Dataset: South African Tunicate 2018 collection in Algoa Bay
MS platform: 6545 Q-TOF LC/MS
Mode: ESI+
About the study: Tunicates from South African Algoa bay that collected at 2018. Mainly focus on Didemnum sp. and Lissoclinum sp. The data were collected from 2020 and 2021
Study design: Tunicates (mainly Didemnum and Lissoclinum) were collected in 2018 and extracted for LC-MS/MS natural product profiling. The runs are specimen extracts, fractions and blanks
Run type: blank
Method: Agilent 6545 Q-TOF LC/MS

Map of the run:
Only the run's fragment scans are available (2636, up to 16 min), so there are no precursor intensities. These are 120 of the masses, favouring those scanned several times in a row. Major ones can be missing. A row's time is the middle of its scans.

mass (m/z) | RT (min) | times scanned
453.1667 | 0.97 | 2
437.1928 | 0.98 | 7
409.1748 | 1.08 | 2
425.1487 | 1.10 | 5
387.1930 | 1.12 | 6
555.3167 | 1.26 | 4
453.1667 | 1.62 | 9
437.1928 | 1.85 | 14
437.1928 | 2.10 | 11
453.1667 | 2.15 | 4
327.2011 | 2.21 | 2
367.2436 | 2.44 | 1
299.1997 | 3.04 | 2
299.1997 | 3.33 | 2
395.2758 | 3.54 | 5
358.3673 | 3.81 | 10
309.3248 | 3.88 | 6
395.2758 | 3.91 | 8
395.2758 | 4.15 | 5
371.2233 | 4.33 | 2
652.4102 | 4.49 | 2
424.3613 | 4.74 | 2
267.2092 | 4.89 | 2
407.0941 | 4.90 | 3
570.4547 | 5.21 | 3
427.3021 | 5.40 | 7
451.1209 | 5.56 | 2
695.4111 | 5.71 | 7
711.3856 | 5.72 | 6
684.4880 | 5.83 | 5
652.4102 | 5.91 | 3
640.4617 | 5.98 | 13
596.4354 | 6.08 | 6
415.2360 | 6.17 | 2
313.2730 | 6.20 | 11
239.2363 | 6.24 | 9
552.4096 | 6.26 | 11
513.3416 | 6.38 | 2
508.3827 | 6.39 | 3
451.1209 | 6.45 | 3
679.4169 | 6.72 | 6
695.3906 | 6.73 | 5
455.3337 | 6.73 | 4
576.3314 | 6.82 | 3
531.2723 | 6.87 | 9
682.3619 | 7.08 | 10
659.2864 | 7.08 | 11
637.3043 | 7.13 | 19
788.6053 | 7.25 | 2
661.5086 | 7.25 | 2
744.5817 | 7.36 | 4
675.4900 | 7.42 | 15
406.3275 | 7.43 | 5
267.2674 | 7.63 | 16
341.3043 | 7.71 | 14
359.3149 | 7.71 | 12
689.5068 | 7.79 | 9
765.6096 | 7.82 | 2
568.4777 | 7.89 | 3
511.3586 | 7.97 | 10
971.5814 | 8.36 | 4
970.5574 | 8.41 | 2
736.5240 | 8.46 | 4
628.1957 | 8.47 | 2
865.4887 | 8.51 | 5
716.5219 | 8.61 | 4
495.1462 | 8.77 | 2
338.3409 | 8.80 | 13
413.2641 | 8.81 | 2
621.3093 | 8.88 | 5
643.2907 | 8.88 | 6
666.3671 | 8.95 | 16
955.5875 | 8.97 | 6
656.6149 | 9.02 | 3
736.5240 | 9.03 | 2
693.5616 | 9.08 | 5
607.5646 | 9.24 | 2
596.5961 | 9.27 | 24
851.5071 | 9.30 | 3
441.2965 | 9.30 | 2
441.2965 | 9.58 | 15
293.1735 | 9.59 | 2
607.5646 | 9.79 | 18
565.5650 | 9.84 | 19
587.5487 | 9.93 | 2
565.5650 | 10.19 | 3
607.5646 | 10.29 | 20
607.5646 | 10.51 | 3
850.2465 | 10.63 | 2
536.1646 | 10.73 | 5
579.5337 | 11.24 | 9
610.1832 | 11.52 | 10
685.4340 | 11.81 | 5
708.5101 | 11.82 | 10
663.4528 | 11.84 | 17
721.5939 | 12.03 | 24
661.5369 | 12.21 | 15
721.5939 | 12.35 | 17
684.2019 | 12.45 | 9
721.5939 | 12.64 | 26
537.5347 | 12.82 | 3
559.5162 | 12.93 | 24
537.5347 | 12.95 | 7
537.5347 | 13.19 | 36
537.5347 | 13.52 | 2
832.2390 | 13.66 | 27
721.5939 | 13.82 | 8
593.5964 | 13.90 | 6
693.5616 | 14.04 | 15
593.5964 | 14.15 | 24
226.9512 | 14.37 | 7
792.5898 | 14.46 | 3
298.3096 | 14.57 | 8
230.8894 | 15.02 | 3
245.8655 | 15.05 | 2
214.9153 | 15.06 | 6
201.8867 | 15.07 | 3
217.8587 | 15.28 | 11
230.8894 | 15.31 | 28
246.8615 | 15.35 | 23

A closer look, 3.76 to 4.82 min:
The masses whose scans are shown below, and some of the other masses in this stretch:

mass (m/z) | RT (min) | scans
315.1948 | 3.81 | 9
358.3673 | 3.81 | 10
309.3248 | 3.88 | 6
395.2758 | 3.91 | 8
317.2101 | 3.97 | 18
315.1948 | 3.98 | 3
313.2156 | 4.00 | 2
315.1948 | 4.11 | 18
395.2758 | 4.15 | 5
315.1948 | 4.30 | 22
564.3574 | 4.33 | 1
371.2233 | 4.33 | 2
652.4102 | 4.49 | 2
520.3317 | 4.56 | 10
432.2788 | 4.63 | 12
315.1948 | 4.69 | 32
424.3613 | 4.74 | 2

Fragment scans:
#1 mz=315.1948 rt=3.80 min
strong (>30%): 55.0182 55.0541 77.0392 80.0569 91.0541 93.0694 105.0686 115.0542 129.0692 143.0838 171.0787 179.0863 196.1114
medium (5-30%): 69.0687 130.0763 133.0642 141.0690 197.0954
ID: Composition C20H27O3+; not identified further. (p = 0.94).
Peak formulas, by exact mass: m/z 55.0182 C3H3O+; m/z 55.0541 C4H7+; m/z 77.0392 C6H5+; m/z 91.0541 C7H7+; m/z 93.0694 C7H9+; m/z 115.0542 C9H7+; m/z 129.0692 C10H9+; m/z 133.0642 C9H9O+; m/z 141.0690 C11H9+; m/z 197.0954 C14H13O+

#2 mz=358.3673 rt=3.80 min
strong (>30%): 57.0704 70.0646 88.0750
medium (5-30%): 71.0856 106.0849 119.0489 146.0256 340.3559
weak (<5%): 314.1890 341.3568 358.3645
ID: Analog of Lauryldiethanolamine (CCCCCCCCCCCCN(CCO)CCO); mass difference +84.0939, +C6H12. Formula C22H47NO2, [M+H]+. Most simply C6H12 more (longer chain), position undetermined. The scaffold is a hypothesis.
Peak formulas, by exact mass: m/z 57.0704 C4H9+; m/z 70.0646 C4H8N+; m/z 71.0856 C5H11+; m/z 88.0750 C4H10NO+; m/z 340.3559 C22H46NO+ (loss of H2O); m/z 358.3645 precursor

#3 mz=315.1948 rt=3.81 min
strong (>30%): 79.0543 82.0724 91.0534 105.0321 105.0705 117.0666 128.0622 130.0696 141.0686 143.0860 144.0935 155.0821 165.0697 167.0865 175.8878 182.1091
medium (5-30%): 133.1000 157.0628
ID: Composition C20H27O3+; not identified further. (p = 0.99).
Peak formulas, by exact mass: m/z 79.0543 C6H7+; m/z 91.0534 C7H7+; m/z 105.0705 C8H9+; m/z 128.0622 C10H8+•; m/z 143.0860 C11H11+; m/z 144.0935 C11H12+•; m/z 165.0697 C13H9+; m/z 182.1091 C14H14+•

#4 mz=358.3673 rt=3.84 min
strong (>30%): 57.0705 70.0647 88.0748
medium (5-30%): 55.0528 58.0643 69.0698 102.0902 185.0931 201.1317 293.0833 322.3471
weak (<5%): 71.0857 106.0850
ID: Composition C22H48NO2+; not identified further. (p = 1.00).
Peak formulas, by exact mass: m/z 57.0705 C4H9+; m/z 69.0698 C5H9+; m/z 71.0857 C5H11+; m/z 322.3471 C22H44N+ (loss of 2 H2O)

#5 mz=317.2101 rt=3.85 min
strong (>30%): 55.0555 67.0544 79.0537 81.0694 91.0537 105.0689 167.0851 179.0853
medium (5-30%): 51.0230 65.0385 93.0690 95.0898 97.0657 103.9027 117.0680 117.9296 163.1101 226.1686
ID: Composition C20H29O3+; not identified further. (p = 0.92).
Peak formulas, by exact mass: m/z 51.0230 C4H3+; m/z 65.0385 C5H5+; m/z 67.0544 C5H7+; m/z 79.0537 C6H7+; m/z 81.0694 C6H9+; m/z 91.0537 C7H7+; m/z 93.0690 C7H9+; m/z 97.0657 C6H9O+; m/z 105.0689 C8H9+; m/z 167.0851 C13H11+
Chance of each structure for C20H32O5 [M+H-2H2O]+: PGI2, CCCCCC(O)C=CC1C(O)CC2OC(=CCCCC(=O)O)CC21: 0.25; Prostaglandin H2, CCCCCC(O)C=CC1C2CC(OO2)C1CC=CCCCC(=O)O: 0.04; other: 0.71

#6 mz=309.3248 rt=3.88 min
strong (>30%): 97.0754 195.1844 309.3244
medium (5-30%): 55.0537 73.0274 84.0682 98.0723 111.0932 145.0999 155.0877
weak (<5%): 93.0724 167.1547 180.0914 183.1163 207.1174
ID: Tentatively 2-heptadecyl-4,5-dihydro-1H-imidazole, CCCCCCCCCCCCCCCCCC1=NCCN1 or a related isomer (C20H40N2, [M+H]+). This scan alone may not settle the call. (p = 0.62).
Peak formulas, by exact mass: m/z 55.0537 C4H7+; m/z 97.0754 C5H9N2+; m/z 167.1547 C10H19N2+; m/z 195.1844 C12H23N2+; m/z 309.3244 precursor

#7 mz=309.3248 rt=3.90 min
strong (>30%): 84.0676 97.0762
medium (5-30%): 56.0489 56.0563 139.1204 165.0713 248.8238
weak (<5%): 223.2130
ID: Likely formula C20H40N2 ([M+H]+, ion C20H41N2+). (p = 0.94).
Peak formulas, by exact mass: m/z 56.0489 C3H6N+; m/z 97.0762 C5H9N2+
Chance of each structure for C20H40N2 [M+H]+: 2-heptadecyl-4,5-dihydro-1H-imidazole, CCCCCCCCCCCCCCCCCC1=NCCN1: 0.47; 2-(15-methylhexadecyl)-4,5-dihydro-1H-imidazole, CC(C)CCCCCCCCCCCCCCC1=NCCN1: 0.13; other: 0.40

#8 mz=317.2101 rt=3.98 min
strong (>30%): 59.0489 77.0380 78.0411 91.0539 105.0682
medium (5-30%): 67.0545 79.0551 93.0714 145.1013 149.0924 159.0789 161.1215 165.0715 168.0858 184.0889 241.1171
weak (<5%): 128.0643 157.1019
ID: Composition C20H29O3+; not identified further. (p = 0.93).
Peak formulas, by exact mass: m/z 59.0489 C3H7O+; m/z 67.0545 C5H7+; m/z 77.0380 C6H5+; m/z 79.0551 C6H7+; m/z 91.0539 C7H7+; m/z 145.1013 C11H13+; m/z 157.1019 C12H13+; m/z 184.0889 C13H12O+•

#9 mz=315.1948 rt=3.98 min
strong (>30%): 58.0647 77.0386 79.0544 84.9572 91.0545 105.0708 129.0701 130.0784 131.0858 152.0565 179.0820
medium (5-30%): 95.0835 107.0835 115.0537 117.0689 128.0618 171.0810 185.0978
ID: Composition C20H27O3+; not identified further. (p = 0.99).
Peak formulas, by exact mass: m/z 77.0386 C6H5+; m/z 79.0544 C6H7+; m/z 91.0545 C7H7+; m/z 115.0537 C9H7+; m/z 117.0689 C9H9+; m/z 128.0618 C10H8+•; m/z 129.0701 C10H9+; m/z 130.0784 C10H10+•; m/z 131.0858 C10H11+; m/z 171.0810 C12H11O+

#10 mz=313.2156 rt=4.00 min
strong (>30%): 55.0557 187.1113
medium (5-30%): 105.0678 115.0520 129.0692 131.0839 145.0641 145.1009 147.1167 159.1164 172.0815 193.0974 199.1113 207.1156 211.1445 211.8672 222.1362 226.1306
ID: Composition C21H29O2+; not identified further.

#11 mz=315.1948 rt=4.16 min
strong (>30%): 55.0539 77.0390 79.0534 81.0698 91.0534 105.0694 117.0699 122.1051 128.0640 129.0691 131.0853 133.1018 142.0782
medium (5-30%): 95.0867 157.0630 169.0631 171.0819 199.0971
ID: Composition C20H27O3+; not identified further. (p = 1.00).
Peak formulas, by exact mass: m/z 55.0539 C4H7+; m/z 77.0390 C6H5+; m/z 79.0534 C6H7+; m/z 81.0698 C6H9+; m/z 91.0534 C7H7+; m/z 105.0694 C8H9+; m/z 117.0699 C9H9+; m/z 129.0691 C10H9+; m/z 131.0853 C10H11+; m/z 133.1018 C10H13+; m/z 142.0782 C11H10+•

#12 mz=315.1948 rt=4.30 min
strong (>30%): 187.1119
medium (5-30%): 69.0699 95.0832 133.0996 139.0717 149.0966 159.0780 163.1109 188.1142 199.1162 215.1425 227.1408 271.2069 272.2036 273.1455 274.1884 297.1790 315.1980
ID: Likely formula C20H26O3 ([M+H]+, ion C20H27O3+). (p = 0.90).
Peak formulas, by exact mass: m/z 69.0699 C5H9+; m/z 149.0966 C10H13O+; m/z 163.1109 C11H15O+; m/z 187.1119 C13H15O+; m/z 215.1425 C15H19O+; m/z 271.2069 C19H27O+ (loss of CO2); m/z 315.1980 precursor
Chance of each structure for C20H26O3 [M+H]+: CC(C)c1ccc2c(c1)C(=O)CC1C(C)(C(=O)O)CCCC21C: 0.43; CCc1c(C)ccc2c1C(=O)CC1C(C)(C(=O)O)CCCC21C: 0.04; other: 0.53

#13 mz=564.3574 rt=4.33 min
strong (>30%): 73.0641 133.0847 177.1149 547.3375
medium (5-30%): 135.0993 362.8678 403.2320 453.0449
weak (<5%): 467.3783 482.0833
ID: Ion formula probably C24H54NO13+.

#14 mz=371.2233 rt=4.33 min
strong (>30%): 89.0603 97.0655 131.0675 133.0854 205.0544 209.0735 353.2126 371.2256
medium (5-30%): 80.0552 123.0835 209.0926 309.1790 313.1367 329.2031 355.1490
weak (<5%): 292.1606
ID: Ion formula probably C23H31O4+. Possibly formed in the source. (p = 0.86).
Peak formulas, by exact mass: m/z 97.0655 C6H9O+; m/z 353.2126 C23H29O3+ (loss of H2O); m/z 371.2256 precursor

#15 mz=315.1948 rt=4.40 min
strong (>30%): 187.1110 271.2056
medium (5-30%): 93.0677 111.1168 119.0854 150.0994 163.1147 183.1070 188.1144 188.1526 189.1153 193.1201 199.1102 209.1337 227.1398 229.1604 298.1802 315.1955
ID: Likely formula C20H26O3 ([M+H]+, ion C20H27O3+). (p = 0.95).
Peak formulas, by exact mass: m/z 111.1168 C8H15+; m/z 119.0854 C9H11+; m/z 187.1110 C13H15O+; m/z 271.2056 C19H27O+ (loss of CO2); m/z 315.1955 precursor
Chance of each structure for C20H26O3 [M+H]+: CC(C)c1ccc2c(c1)C(=O)CC1C(C)(C(=O)O)CCCC21C: 0.43; CCc1c(C)ccc2c1C(=O)CC1C(C)(C(=O)O)CCCC21C: 0.05; other: 0.52

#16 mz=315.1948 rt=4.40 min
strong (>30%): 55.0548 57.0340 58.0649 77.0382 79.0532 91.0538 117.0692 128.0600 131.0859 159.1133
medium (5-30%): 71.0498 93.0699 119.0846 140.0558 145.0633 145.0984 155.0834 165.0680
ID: Composition C20H27O3+; not identified further. (p = 1.00).
Peak formulas, by exact mass: m/z 55.0548 C4H7+; m/z 57.0340 C3H5O+; m/z 71.0498 C4H7O+; m/z 77.0382 C6H5+; m/z 79.0532 C6H7+; m/z 91.0538 C7H7+; m/z 93.0699 C7H9+; m/z 117.0692 C9H9+; m/z 119.0846 C9H11+; m/z 131.0859 C10H11+

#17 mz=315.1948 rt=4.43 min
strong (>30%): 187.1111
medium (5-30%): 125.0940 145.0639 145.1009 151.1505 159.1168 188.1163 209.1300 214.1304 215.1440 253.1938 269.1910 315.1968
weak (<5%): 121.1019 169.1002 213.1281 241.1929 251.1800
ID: Likely formula C20H26O3 ([M+H]+, ion C20H27O3+). (p = 0.90). Class: Prenol lipids.
Peak formulas, by exact mass: m/z 121.1019 C9H13+; m/z 145.0639 C10H9O+; m/z 145.1009 C11H13+; m/z 159.1168 C12H15+; m/z 187.1111 C13H15O+; m/z 213.1281 C15H17O+; m/z 215.1440 C15H19O+; m/z 253.1938 C19H25+ (loss of CH2O3); m/z 269.1910 C19H25O+ (loss of CH2O2); m/z 315.1968 precursor
Chance of each structure for C20H26O3 [M+H]+: CC(C)c1ccc2c(c1)C(=O)CC1C(C)(C(=O)O)CCCC21C: 0.43; CC(C)c1ccc2c(c1)C(=O)CC1C(C)(OC=O)CCCC21C: 0.25; other: 0.32

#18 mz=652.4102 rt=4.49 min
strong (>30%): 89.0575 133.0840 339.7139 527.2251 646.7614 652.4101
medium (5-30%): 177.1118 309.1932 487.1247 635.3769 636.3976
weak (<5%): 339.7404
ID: Ion formula probably C28H62NO15+. Much of the strong signal is not assigned to this ion.

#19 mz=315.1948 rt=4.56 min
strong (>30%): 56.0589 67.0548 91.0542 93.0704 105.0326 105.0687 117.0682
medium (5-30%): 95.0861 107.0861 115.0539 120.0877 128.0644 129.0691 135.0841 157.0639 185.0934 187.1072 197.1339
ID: Composition C20H27O3+; not identified further. (p = 0.93).
Peak formulas, by exact mass: m/z 67.0548 C5H7+; m/z 91.0542 C7H7+; m/z 93.0704 C7H9+; m/z 95.0861 C7H11+; m/z 105.0326 C7H5O+; m/z 107.0861 C8H11+; m/z 115.0539 C9H7+; m/z 129.0691 C10H9+; m/z 157.0639 C11H9O+

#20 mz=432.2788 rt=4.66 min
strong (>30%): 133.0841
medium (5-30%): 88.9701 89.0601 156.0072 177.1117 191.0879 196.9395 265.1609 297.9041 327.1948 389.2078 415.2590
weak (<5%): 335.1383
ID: Ion formula probably C18H42NO10+. This scan alone may not settle the call. Much of the strong signal is not assigned to this ion.

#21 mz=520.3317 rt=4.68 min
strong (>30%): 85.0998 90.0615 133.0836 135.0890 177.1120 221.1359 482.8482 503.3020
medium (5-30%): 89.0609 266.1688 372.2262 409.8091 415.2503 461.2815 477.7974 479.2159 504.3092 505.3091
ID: Composition C22H50NO12+; not identified further. This scan alone may not settle the call.

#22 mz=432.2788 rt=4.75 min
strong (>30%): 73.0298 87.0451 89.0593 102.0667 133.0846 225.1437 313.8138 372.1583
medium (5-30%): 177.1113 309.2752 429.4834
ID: Ion formula probably C18H42NO10+. This scan alone may not settle the call.

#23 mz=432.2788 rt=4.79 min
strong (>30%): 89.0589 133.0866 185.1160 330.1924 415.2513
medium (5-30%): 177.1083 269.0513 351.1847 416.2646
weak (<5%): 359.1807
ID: Ion formula probably C18H42NO10+. This scan alone may not settle the call. (p = 0.80).
Peak formulas, by exact mass: m/z 89.0589 C4H9O2+; m/z 133.0866 C6H13O3+; m/z 330.1924 C16H28NO6+; m/z 415.2513 C18H39O10+ (loss of NH3)

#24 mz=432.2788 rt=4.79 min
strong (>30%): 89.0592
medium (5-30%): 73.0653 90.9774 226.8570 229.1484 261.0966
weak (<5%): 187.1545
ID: Tentatively Nonaethylene glycol, OCCOCCOCCOCCOCCOCCOCCOCCOCCO (C18H38O10, [M+NH4]+). This scan alone may not settle the call. (p = 0.64).
Peak formulas, by exact mass: m/z 73.0653 C4H9O+; m/z 89.0592 C4H9O2+
Chance of each structure for C18H38O10 [M+NH4]+: Nonaethylene glycol, OCCOCCOCCOCCOCCOCCOCCOCCOCCO: 0.64; other: 0.36

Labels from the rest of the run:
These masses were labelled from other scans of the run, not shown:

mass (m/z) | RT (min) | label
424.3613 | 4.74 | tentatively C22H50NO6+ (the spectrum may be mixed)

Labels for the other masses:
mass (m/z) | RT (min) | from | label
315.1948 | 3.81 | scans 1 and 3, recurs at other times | C20H27O3+ (perhaps background, or a peak's tail)
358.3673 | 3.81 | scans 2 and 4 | probably C22H47NO2 [M+H]+
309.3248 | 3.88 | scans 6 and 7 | tentatively 2-heptadecyl-4,5-dihydro-1H-imidazole or an isomer, C20H40N2 [M+H]+, usually a lab contaminant
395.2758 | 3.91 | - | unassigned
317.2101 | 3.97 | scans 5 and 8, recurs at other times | C20H29O3+ (perhaps background, or a peak's tail)
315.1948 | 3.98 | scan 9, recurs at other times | C20H27O3+ (perhaps background, or a peak's tail)
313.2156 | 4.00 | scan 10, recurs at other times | probably C21H29O2+ (perhaps background, or a peak's tail)
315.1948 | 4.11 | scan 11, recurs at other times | C20H27O3+ (perhaps background, or a peak's tail)
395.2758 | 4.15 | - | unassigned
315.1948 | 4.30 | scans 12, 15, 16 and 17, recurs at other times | probably C20H26O3 [M+H]+ (perhaps background, or a peak's tail)
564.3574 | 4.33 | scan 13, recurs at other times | tentatively C24H54NO13+ (perhaps background, or a peak's tail)
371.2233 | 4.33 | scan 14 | tentatively C23H31O4+
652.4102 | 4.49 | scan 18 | tentatively C28H62NO15+ (the spectrum may be mixed)
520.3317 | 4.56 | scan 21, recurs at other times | probably C22H50NO12+ (perhaps background, or a peak's tail)
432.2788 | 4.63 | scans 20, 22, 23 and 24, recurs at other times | tentatively Nonaethylene glycol, C18H38O10 [M+NH4]+, usually a lab contaminant (perhaps background, or a peak's tail)
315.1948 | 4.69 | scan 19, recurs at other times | C20H27O3+ (perhaps background, or a peak's tail)